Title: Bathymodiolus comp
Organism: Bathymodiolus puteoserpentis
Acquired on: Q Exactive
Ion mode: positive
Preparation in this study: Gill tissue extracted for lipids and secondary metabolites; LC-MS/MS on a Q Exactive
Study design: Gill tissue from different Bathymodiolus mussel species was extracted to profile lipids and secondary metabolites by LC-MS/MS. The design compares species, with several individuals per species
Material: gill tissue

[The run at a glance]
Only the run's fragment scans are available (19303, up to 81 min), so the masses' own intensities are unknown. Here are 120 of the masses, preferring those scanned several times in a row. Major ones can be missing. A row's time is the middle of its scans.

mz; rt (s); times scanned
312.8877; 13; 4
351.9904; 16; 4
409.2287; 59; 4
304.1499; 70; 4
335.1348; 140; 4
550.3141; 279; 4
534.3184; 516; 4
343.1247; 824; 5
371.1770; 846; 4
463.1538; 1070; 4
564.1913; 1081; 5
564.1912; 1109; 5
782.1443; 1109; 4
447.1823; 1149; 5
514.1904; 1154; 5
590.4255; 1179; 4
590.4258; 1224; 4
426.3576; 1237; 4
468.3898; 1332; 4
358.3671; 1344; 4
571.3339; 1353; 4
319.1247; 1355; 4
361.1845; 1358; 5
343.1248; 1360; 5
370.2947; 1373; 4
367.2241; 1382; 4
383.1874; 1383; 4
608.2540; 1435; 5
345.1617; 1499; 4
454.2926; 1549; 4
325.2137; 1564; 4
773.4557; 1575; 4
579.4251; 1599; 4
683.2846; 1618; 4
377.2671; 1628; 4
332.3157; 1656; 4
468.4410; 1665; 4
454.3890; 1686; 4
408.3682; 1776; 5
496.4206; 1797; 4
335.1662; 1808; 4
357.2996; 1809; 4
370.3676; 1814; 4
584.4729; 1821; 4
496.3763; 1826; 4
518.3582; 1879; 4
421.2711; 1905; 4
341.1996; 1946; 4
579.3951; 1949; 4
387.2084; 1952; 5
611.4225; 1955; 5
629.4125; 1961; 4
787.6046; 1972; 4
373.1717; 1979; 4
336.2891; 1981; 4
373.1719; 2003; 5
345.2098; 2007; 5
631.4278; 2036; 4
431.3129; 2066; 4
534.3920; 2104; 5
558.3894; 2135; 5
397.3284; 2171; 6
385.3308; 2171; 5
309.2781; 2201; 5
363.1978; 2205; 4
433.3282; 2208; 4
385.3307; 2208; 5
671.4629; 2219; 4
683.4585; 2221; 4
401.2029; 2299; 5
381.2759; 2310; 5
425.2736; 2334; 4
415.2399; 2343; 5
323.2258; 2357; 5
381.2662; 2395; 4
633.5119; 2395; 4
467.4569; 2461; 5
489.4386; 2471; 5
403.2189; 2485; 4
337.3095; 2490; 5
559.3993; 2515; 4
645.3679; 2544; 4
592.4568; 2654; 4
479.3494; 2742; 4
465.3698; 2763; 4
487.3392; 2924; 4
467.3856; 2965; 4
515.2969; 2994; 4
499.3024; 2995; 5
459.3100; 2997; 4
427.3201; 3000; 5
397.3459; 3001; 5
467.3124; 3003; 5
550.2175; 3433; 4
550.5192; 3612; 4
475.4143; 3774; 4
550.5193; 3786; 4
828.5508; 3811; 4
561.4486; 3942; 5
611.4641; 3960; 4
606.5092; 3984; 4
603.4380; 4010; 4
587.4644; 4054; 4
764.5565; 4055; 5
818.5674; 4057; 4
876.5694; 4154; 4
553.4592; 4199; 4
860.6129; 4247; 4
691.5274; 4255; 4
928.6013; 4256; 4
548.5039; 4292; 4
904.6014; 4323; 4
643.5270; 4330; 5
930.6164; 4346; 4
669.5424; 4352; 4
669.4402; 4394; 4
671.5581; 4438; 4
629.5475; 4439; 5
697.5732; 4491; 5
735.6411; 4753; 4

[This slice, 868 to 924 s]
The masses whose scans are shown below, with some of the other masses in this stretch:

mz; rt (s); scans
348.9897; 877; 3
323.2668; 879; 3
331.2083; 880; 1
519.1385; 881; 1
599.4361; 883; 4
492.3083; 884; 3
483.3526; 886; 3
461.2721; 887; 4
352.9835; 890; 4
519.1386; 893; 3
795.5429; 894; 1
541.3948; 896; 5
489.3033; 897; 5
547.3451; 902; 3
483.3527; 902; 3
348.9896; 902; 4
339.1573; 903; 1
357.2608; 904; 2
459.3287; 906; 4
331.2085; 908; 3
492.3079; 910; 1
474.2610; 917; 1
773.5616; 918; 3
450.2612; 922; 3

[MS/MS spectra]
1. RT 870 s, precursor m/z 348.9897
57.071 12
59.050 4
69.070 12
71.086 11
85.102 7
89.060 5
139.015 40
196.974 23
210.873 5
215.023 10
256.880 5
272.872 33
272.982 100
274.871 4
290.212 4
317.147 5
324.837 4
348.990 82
[M+Na]+ of C9H18Cl3O4P; probably Tris(1-chloro-2-propyl)phosphate, CC(CCl)OP(=O)(OC(C)CCl)OC(C)CCl or a near isomer. Class: Organic phosphoric acids and derivatives.
Candidates for C9H18Cl3O4P [M+Na]+, with the chance of each: Tris(1-chloro-2-propyl)phosphate, CC(CCl)OP(=O)(OC(C)CCl)OC(C)CCl (47%); Tris(3-chloropropyl) phosphate, O=P(OCCCCl)(OCCCCl)OCCCCl (9%); Tris(2-chloropropyl) phosphate, CC(Cl)COP(=O)(OCC(C)Cl)OCC(C)Cl (6%); bis(1-chloropropan-2-yl) 2-chloropropyl phosphate, CC(Cl)COP(=O)(OC(C)CCl)OC(C)CCl (5%); other (33%)
Peak formulas, by exact mass: 348.990 precursor; 215.023 C6H13ClO4P+; 85.102 C6H13+; 71.086 C5H11+; 69.070 C5H9+; 59.050 C3H7O+; 57.071 C4H9+

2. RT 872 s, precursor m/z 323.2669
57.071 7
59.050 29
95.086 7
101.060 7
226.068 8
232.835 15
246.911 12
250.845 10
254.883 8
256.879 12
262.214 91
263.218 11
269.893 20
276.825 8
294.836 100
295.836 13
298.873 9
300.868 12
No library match. No confident formula. Small ions: 101.060 C5H9O2+, 95.086 C7H11+, 57.071 C4H9+.

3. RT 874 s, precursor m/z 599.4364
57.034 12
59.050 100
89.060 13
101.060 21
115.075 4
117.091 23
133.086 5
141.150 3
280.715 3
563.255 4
Tentatively CC(O)COC(C)COC(C)COC(C)COC(C)COCC(C)OCC(C)OCC(C)OCC(C)OCC(C)O or a related isomer (C30H62O11, [M+H]+). Class: Organooxygen compounds.
Peak formulas, by exact mass: 133.086 C6H13O3+; 117.091 C6H13O2+; 115.075 C6H11O2+; 101.060 C5H9O2+; 89.060 C4H9O2+; 59.050 C3H7O+; 57.034 C3H5O+

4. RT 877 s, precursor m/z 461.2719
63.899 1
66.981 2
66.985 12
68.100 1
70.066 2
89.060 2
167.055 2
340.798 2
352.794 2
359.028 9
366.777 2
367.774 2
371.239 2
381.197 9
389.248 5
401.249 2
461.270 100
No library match. No confident formula. Small ions: 89.060 C4H9O2+, 70.066 C4H8N+. Commonly read as 89.060 (polyethylene glycol unit), 70.066 (proline immonium), though other structures fit.

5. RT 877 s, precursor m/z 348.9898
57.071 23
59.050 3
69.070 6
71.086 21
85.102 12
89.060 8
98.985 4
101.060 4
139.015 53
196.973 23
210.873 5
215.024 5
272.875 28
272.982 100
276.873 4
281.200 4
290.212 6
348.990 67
[M+Na]+ of C9H18Cl3O4P; probably Tris(1-chloro-2-propyl)phosphate, CC(CCl)OP(=O)(OC(C)CCl)OC(C)CCl or a near isomer. Class: Organic phosphoric acids and derivatives.
Candidates for C9H18Cl3O4P [M+Na]+, with the chance of each: Tris(1-chloro-2-propyl)phosphate, CC(CCl)OP(=O)(OC(C)CCl)OC(C)CCl (47%); Tris(3-chloropropyl) phosphate, O=P(OCCCCl)(OCCCCl)OCCCCl (9%); Tris(2-chloropropyl) phosphate, CC(Cl)COP(=O)(OCC(C)Cl)OCC(C)Cl (6%); bis(1-chloropropan-2-yl) 2-chloropropyl phosphate, CC(Cl)COP(=O)(OC(C)CCl)OC(C)CCl (5%); other (33%)
Peak formulas, by exact mass: 348.990 precursor; 272.982 C6H13Cl2NaO4P+ loss of C3H5Cl; 85.102 C6H13+; 71.086 C5H11+; 69.070 C5H9+; 57.071 C4H9+

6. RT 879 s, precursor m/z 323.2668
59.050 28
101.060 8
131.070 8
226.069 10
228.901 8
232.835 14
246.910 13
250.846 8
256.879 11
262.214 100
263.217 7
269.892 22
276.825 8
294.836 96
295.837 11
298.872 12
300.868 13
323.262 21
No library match. No confident formula. Small ions: 101.060 C5H9O2+, 59.050 C3H7O+.

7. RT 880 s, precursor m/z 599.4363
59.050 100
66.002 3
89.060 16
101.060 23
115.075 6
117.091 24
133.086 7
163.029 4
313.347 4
Tentatively CC(O)COC(C)COC(C)COC(C)COC(C)COCC(C)OCC(C)OCC(C)OCC(C)OCC(C)O or a related isomer (C30H62O11, [M+H]+). Class: Organooxygen compounds.
Peak formulas, by exact mass: 313.347 C21H45O+; 133.086 C6H13O3+; 117.091 C6H13O2+; 115.075 C6H11O2+; 101.060 C5H9O2+; 89.060 C4H9O2+; 59.050 C3H7O+

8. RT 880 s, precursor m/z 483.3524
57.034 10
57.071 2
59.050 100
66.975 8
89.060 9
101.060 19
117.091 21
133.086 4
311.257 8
[M+H]+ of C24H50O9; probably PPG (8), CC(O)COC(C)COC(C)COC(C)COC(C)COC(C)COC(C)COC(C)CO or a near isomer. Class: Organooxygen compounds.
Candidates for C24H50O9 [M+H]+, with the chance of each: PPG (8), CC(O)COC(C)COC(C)COC(C)COC(C)COC(C)COC(C)COC(C)CO (21%); CC(O)COC(C)COC(C)COC(C)COCC(C)OCC(C)OCC(C)OCC(C)O (13%); other (66%)
Peak formulas, by exact mass: 133.086 C6H13O3+; 117.091 C6H13O2+; 101.060 C5H9O2+; 89.060 C4H9O2+; 59.050 C3H7O+; 57.034 C3H5O+

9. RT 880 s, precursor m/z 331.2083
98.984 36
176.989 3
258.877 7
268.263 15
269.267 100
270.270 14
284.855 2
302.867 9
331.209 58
Tentative composition C15H32NaO6+. This ion alone may not settle the call. Some main peaks are unassigned, so the spectrum may be mixed.

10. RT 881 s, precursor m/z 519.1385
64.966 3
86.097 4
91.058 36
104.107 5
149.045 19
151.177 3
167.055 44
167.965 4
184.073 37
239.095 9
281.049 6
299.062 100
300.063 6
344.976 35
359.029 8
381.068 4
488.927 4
Reads as siloxane background ion.

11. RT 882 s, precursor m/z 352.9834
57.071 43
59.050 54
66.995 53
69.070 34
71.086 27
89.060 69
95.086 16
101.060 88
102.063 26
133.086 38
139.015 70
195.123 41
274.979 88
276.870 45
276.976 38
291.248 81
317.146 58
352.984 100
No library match. No confident formula. Small ions: 133.086 C6H13O3+, 101.060 C5H9O2+, 95.086 C7H11+, 89.060 C4H9O2+, 71.086 C5H11+, 69.070 C5H9+, 57.071 C4H9+. Commonly read as 133.086 (polyethylene glycol unit), 89.060 (polyethylene glycol unit), though other structures fit.

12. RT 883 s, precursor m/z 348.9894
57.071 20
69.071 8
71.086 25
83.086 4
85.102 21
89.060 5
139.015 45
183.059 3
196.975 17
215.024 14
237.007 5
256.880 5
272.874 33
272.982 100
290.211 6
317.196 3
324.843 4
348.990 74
Ion formula C9H18Cl3NaO4P+; adduct and structure open.

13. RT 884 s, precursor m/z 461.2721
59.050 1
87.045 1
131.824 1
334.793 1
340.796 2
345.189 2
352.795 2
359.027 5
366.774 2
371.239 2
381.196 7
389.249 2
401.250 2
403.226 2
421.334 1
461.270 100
Reads as siloxane background ion. This scan alone may not settle the call.

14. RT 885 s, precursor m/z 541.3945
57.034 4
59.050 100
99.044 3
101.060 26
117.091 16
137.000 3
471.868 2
[M+H]+ of C27H56O10, probably PPG (9), CC(O)COC(C)COC(C)COC(C)COC(C)COC(C)COC(C)COC(C)COC(C)CO. Class: Organooxygen compounds.
Candidates for C27H56O10 [M+H]+, with the chance of each: PPG (9), CC(O)COC(C)COC(C)COC(C)COC(C)COC(C)COC(C)COC(C)COC(C)CO (71%); other (29%)
Peak formulas, by exact mass: 117.091 C6H13O2+; 101.060 C5H9O2+; 59.050 C3H7O+

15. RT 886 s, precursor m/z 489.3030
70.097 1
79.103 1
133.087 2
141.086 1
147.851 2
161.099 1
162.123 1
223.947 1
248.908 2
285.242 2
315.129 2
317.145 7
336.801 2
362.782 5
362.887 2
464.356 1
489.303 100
Ion formula C23H46NaO9+; adduct and structure open. This ion alone may not settle the call.

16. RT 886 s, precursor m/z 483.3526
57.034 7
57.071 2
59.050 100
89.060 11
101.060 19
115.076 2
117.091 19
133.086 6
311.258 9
Tentatively PPG (8), CC(O)COC(C)COC(C)COC(C)COC(C)COC(C)COC(C)COC(C)CO (C24H50O9, [M+H]+). Class: Organooxygen compounds.
Candidates for C24H50O9 [M+H]+, with the chance of each: PPG (8), CC(O)COC(C)COC(C)COC(C)COC(C)COC(C)COC(C)COC(C)CO (57%); other (43%)
Peak formulas, by exact mass: 133.086 C6H13O3+; 117.091 C6H13O2+; 101.060 C5H9O2+; 89.060 C4H9O2+; 59.050 C3H7O+; 57.034 C3H5O+

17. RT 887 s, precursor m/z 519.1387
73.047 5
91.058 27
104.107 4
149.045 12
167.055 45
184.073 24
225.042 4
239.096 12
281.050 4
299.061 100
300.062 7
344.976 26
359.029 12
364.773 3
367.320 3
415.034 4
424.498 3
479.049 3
Reads as siloxane background ion.

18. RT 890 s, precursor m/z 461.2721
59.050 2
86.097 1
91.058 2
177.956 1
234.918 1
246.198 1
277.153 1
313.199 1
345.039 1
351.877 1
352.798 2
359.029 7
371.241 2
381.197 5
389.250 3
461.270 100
Reads as siloxane background ion. This scan alone may not settle the call.

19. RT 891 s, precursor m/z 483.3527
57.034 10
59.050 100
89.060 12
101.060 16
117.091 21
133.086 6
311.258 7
Tentatively PPG (8), CC(O)COC(C)COC(C)COC(C)COC(C)COC(C)COC(C)COC(C)CO (C24H50O9, [M+H]+). Class: Organooxygen compounds.
Candidates for C24H50O9 [M+H]+, with the chance of each: PPG (8), CC(O)COC(C)COC(C)COC(C)COC(C)COC(C)COC(C)COC(C)CO (57%); other (43%)
Peak formulas, by exact mass: 133.086 C6H13O3+; 117.091 C6H13O2+; 101.060 C5H9O2+; 89.060 C4H9O2+; 59.050 C3H7O+; 57.034 C3H5O+

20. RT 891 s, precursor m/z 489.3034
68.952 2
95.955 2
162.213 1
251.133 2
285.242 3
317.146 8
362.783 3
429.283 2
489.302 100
Ion formula C23H46NaO9+; adduct and structure open. This ion alone may not settle the call.

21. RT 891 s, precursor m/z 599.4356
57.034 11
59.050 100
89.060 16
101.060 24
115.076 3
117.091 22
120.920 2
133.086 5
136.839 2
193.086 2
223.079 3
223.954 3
Tentatively CC(O)COC(C)COC(C)COC(C)COC(C)COCC(C)OCC(C)OCC(C)OCC(C)OCC(C)O or a related isomer (C30H62O11, [M+H]+). Class: Organooxygen compounds.
Peak formulas, by exact mass: 133.086 C6H13O3+; 117.091 C6H13O2+; 101.060 C5H9O2+; 89.060 C4H9O2+; 59.050 C3H7O+; 57.034 C3H5O+

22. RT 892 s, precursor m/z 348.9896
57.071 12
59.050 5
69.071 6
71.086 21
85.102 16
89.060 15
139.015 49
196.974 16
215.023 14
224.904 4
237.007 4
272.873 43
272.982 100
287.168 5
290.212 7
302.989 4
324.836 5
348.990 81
[M+Na]+ of C9H18Cl3O4P; probably Tris(1-chloro-2-propyl)phosphate, CC(CCl)OP(=O)(OC(C)CCl)OC(C)CCl or a near isomer. Class: Organic phosphoric acids and derivatives.
Candidates for C9H18Cl3O4P [M+Na]+, with the chance of each: Tris(1-chloro-2-propyl)phosphate, CC(CCl)OP(=O)(OC(C)CCl)OC(C)CCl (47%); Tris(3-chloropropyl) phosphate, O=P(OCCCCl)(OCCCCl)OCCCCl (9%); Tris(2-chloropropyl) phosphate, CC(Cl)COP(=O)(OCC(C)Cl)OCC(C)Cl (6%); bis(1-chloropropan-2-yl) 2-chloropropyl phosphate, CC(Cl)COP(=O)(OC(C)CCl)OC(C)CCl (5%); other (33%)
Peak formulas, by exact mass: 348.990 precursor; 272.982 C6H13Cl2NaO4P+ loss of C3H5Cl; 224.904 C3H5Cl3O3P+; 85.102 C6H13+; 71.086 C5H11+; 69.071 C5H9+; 59.050 C3H7O+; 57.071 C4H9+

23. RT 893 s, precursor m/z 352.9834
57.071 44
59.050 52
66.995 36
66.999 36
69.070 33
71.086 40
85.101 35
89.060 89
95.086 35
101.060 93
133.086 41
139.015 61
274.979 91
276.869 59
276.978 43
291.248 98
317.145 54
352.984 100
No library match. No confident formula. Small ions: 133.086 C6H13O3+, 101.060 C5H9O2+, 95.086 C7H11+, 89.060 C4H9O2+, 85.101 C6H13+, 71.086 C5H11+, 69.070 C5H9+, 59.050 C3H7O+, 57.071 C4H9+. Commonly read as 133.086 (polyethylene glycol unit), 89.060 (polyethylene glycol unit), though other structures fit.

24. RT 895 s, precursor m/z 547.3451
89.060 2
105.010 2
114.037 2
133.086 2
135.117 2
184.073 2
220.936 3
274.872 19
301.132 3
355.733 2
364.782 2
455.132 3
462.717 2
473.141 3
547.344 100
Tentative composition C26H52NaO10+. This ion alone may not settle the call.

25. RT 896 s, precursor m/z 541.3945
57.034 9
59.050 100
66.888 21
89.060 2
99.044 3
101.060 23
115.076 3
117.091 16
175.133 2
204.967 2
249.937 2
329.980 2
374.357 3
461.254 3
[M+H]+ of C27H56O10, probably PPG (9), CC(O)COC(C)COC(C)COC(C)COC(C)COC(C)COC(C)COC(C)COC(C)CO. Class: Organooxygen compounds.
Candidates for C27H56O10 [M+H]+, with the chance of each: PPG (9), CC(O)COC(C)COC(C)COC(C)COC(C)COC(C)COC(C)COC(C)COC(C)CO (70%); other (30%)
Peak formulas, by exact mass: 117.091 C6H13O2+; 101.060 C5H9O2+; 59.050 C3H7O+; 57.034 C3H5O+

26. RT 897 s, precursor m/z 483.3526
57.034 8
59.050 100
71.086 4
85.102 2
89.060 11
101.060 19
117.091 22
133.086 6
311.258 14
[M+H]+ of C24H50O9; probably PPG (8), CC(O)COC(C)COC(C)COC(C)COC(C)COC(C)COC(C)COC(C)CO or a near isomer. Class: Organooxygen compounds.
Candidates for C24H50O9 [M+H]+, with the chance of each: PPG (8), CC(O)COC(C)COC(C)COC(C)COC(C)COC(C)COC(C)COC(C)CO (21%); CC(O)COC(C)COC(C)COC(C)COCC(C)OCC(C)OCC(C)OCC(C)O (13%); other (66%)
Peak formulas, by exact mass: 133.086 C6H13O3+; 117.091 C6H13O2+; 101.060 C5H9O2+; 89.060 C4H9O2+; 59.050 C3H7O+; 57.034 C3H5O+

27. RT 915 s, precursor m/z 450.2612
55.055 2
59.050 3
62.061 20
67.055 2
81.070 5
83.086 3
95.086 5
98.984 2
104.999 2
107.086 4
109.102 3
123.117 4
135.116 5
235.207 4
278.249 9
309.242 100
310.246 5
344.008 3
[M+H]+ of LPE 16:2, C21H40NO7P (rule-based lipid annotation).
Peak formulas, by exact mass: 309.242 C19H33O3+; 278.249 C18H32NO+; 235.207 C16H27O+; 135.116 C10H15+; 95.086 C7H11+; 81.070 C6H9+; 62.061 C2H8NO+

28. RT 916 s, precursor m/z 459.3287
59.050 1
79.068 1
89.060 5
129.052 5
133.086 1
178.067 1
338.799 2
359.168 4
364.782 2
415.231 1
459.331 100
Tentative composition C23H48NaO7+.
Peak formulas, by exact mass: 459.331 precursor; 133.086 C6H13O3+; 129.052 C4H10NaO3+; 89.060 C4H9O2+; 59.050 C3H7O+

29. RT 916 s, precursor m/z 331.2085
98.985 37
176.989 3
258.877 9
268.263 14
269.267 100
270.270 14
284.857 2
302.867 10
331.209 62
Ion formula C15H32NaO6+; adduct and structure open. This ion alone may not settle the call. Some main peaks are unassigned, so the spectrum may be mixed.

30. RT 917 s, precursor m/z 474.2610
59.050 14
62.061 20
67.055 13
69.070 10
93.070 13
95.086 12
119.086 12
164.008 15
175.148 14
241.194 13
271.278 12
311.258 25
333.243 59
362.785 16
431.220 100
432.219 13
A weak lead: LPE 18:4, C23H40NO7P, [M+H]+.
Peak formulas, by exact mass: 431.220 C21H36O7P+ loss of C2H5N; 333.243 C21H33O3+; 311.258 C19H35O3+; 175.148 C13H19+; 119.086 C9H11+; 95.086 C7H11+; 93.070 C7H9+; 69.070 C5H9+; 67.055 C5H7+; 62.061 C2H8NO+; 59.050 C3H7O+

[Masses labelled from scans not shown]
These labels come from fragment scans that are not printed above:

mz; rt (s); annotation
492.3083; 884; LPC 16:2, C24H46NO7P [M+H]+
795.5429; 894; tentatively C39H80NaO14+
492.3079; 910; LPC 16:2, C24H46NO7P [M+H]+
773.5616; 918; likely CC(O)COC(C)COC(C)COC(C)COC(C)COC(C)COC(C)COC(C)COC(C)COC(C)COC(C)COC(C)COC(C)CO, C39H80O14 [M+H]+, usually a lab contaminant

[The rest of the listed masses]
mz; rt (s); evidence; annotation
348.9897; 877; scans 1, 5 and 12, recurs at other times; likely Tris(1-chloro-2-propyl)phosphate or an isomer, C9H18Cl3O4P [M+Na]+, usually a lab contaminant (perhaps background, or a peak's tail)
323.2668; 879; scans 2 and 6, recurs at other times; no label (perhaps background, or a peak's tail)
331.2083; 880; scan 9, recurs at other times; tentatively C15H32NaO6+ (the spectrum may be mixed) (perhaps background, or a peak's tail)
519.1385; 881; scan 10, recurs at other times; probably a siloxane background ion (perhaps background, or a peak's tail)
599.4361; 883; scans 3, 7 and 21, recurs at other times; tentatively CC(O)COC(C)COC(C)COC(C)COC(C)COCC(C)OCC(C)OCC(C)OCC(C)OCC(C)O or an isomer, C30H62O11 [M+H]+, usually a lab contaminant (perhaps background, or a peak's tail)
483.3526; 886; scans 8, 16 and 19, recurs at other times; likely PPG (8) or an isomer, C24H50O9 [M+H]+, usually a lab contaminant (perhaps background, or a peak's tail)
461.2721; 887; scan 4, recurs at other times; no label (perhaps background, or a peak's tail)
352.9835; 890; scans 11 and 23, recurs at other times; no label (perhaps background, or a peak's tail)
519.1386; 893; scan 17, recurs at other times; probably a siloxane background ion (perhaps background, or a peak's tail)
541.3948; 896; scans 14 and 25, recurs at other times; likely PPG (9), C27H56O10 [M+H]+, usually a lab contaminant (perhaps background, or a peak's tail)
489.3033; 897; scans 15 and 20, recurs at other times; probably C23H46NaO9+ (perhaps background, or a peak's tail)
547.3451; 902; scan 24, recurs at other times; tentatively C26H52NaO10+ (perhaps background, or a peak's tail)
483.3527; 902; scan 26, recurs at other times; likely PPG (8) or an isomer, C24H50O9 [M+H]+, usually a lab contaminant (perhaps background, or a peak's tail)
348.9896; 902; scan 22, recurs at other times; likely Tris(1-chloro-2-propyl)phosphate or an isomer, C9H18Cl3O4P [M+Na]+, usually a lab contaminant (perhaps background, or a peak's tail)
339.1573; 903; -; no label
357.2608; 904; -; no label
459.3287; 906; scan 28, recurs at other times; tentatively C23H48NaO7+ (perhaps background, or a peak's tail)
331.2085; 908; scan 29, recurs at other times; probably C15H32NaO6+ (the spectrum may be mixed) (perhaps background, or a peak's tail)
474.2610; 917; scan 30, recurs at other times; tentatively LPE 18:4, C23H40NO7P [M+H]+ (perhaps background, or a peak's tail)
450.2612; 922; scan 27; LPE 16:2, C21H40NO7P [M+H]+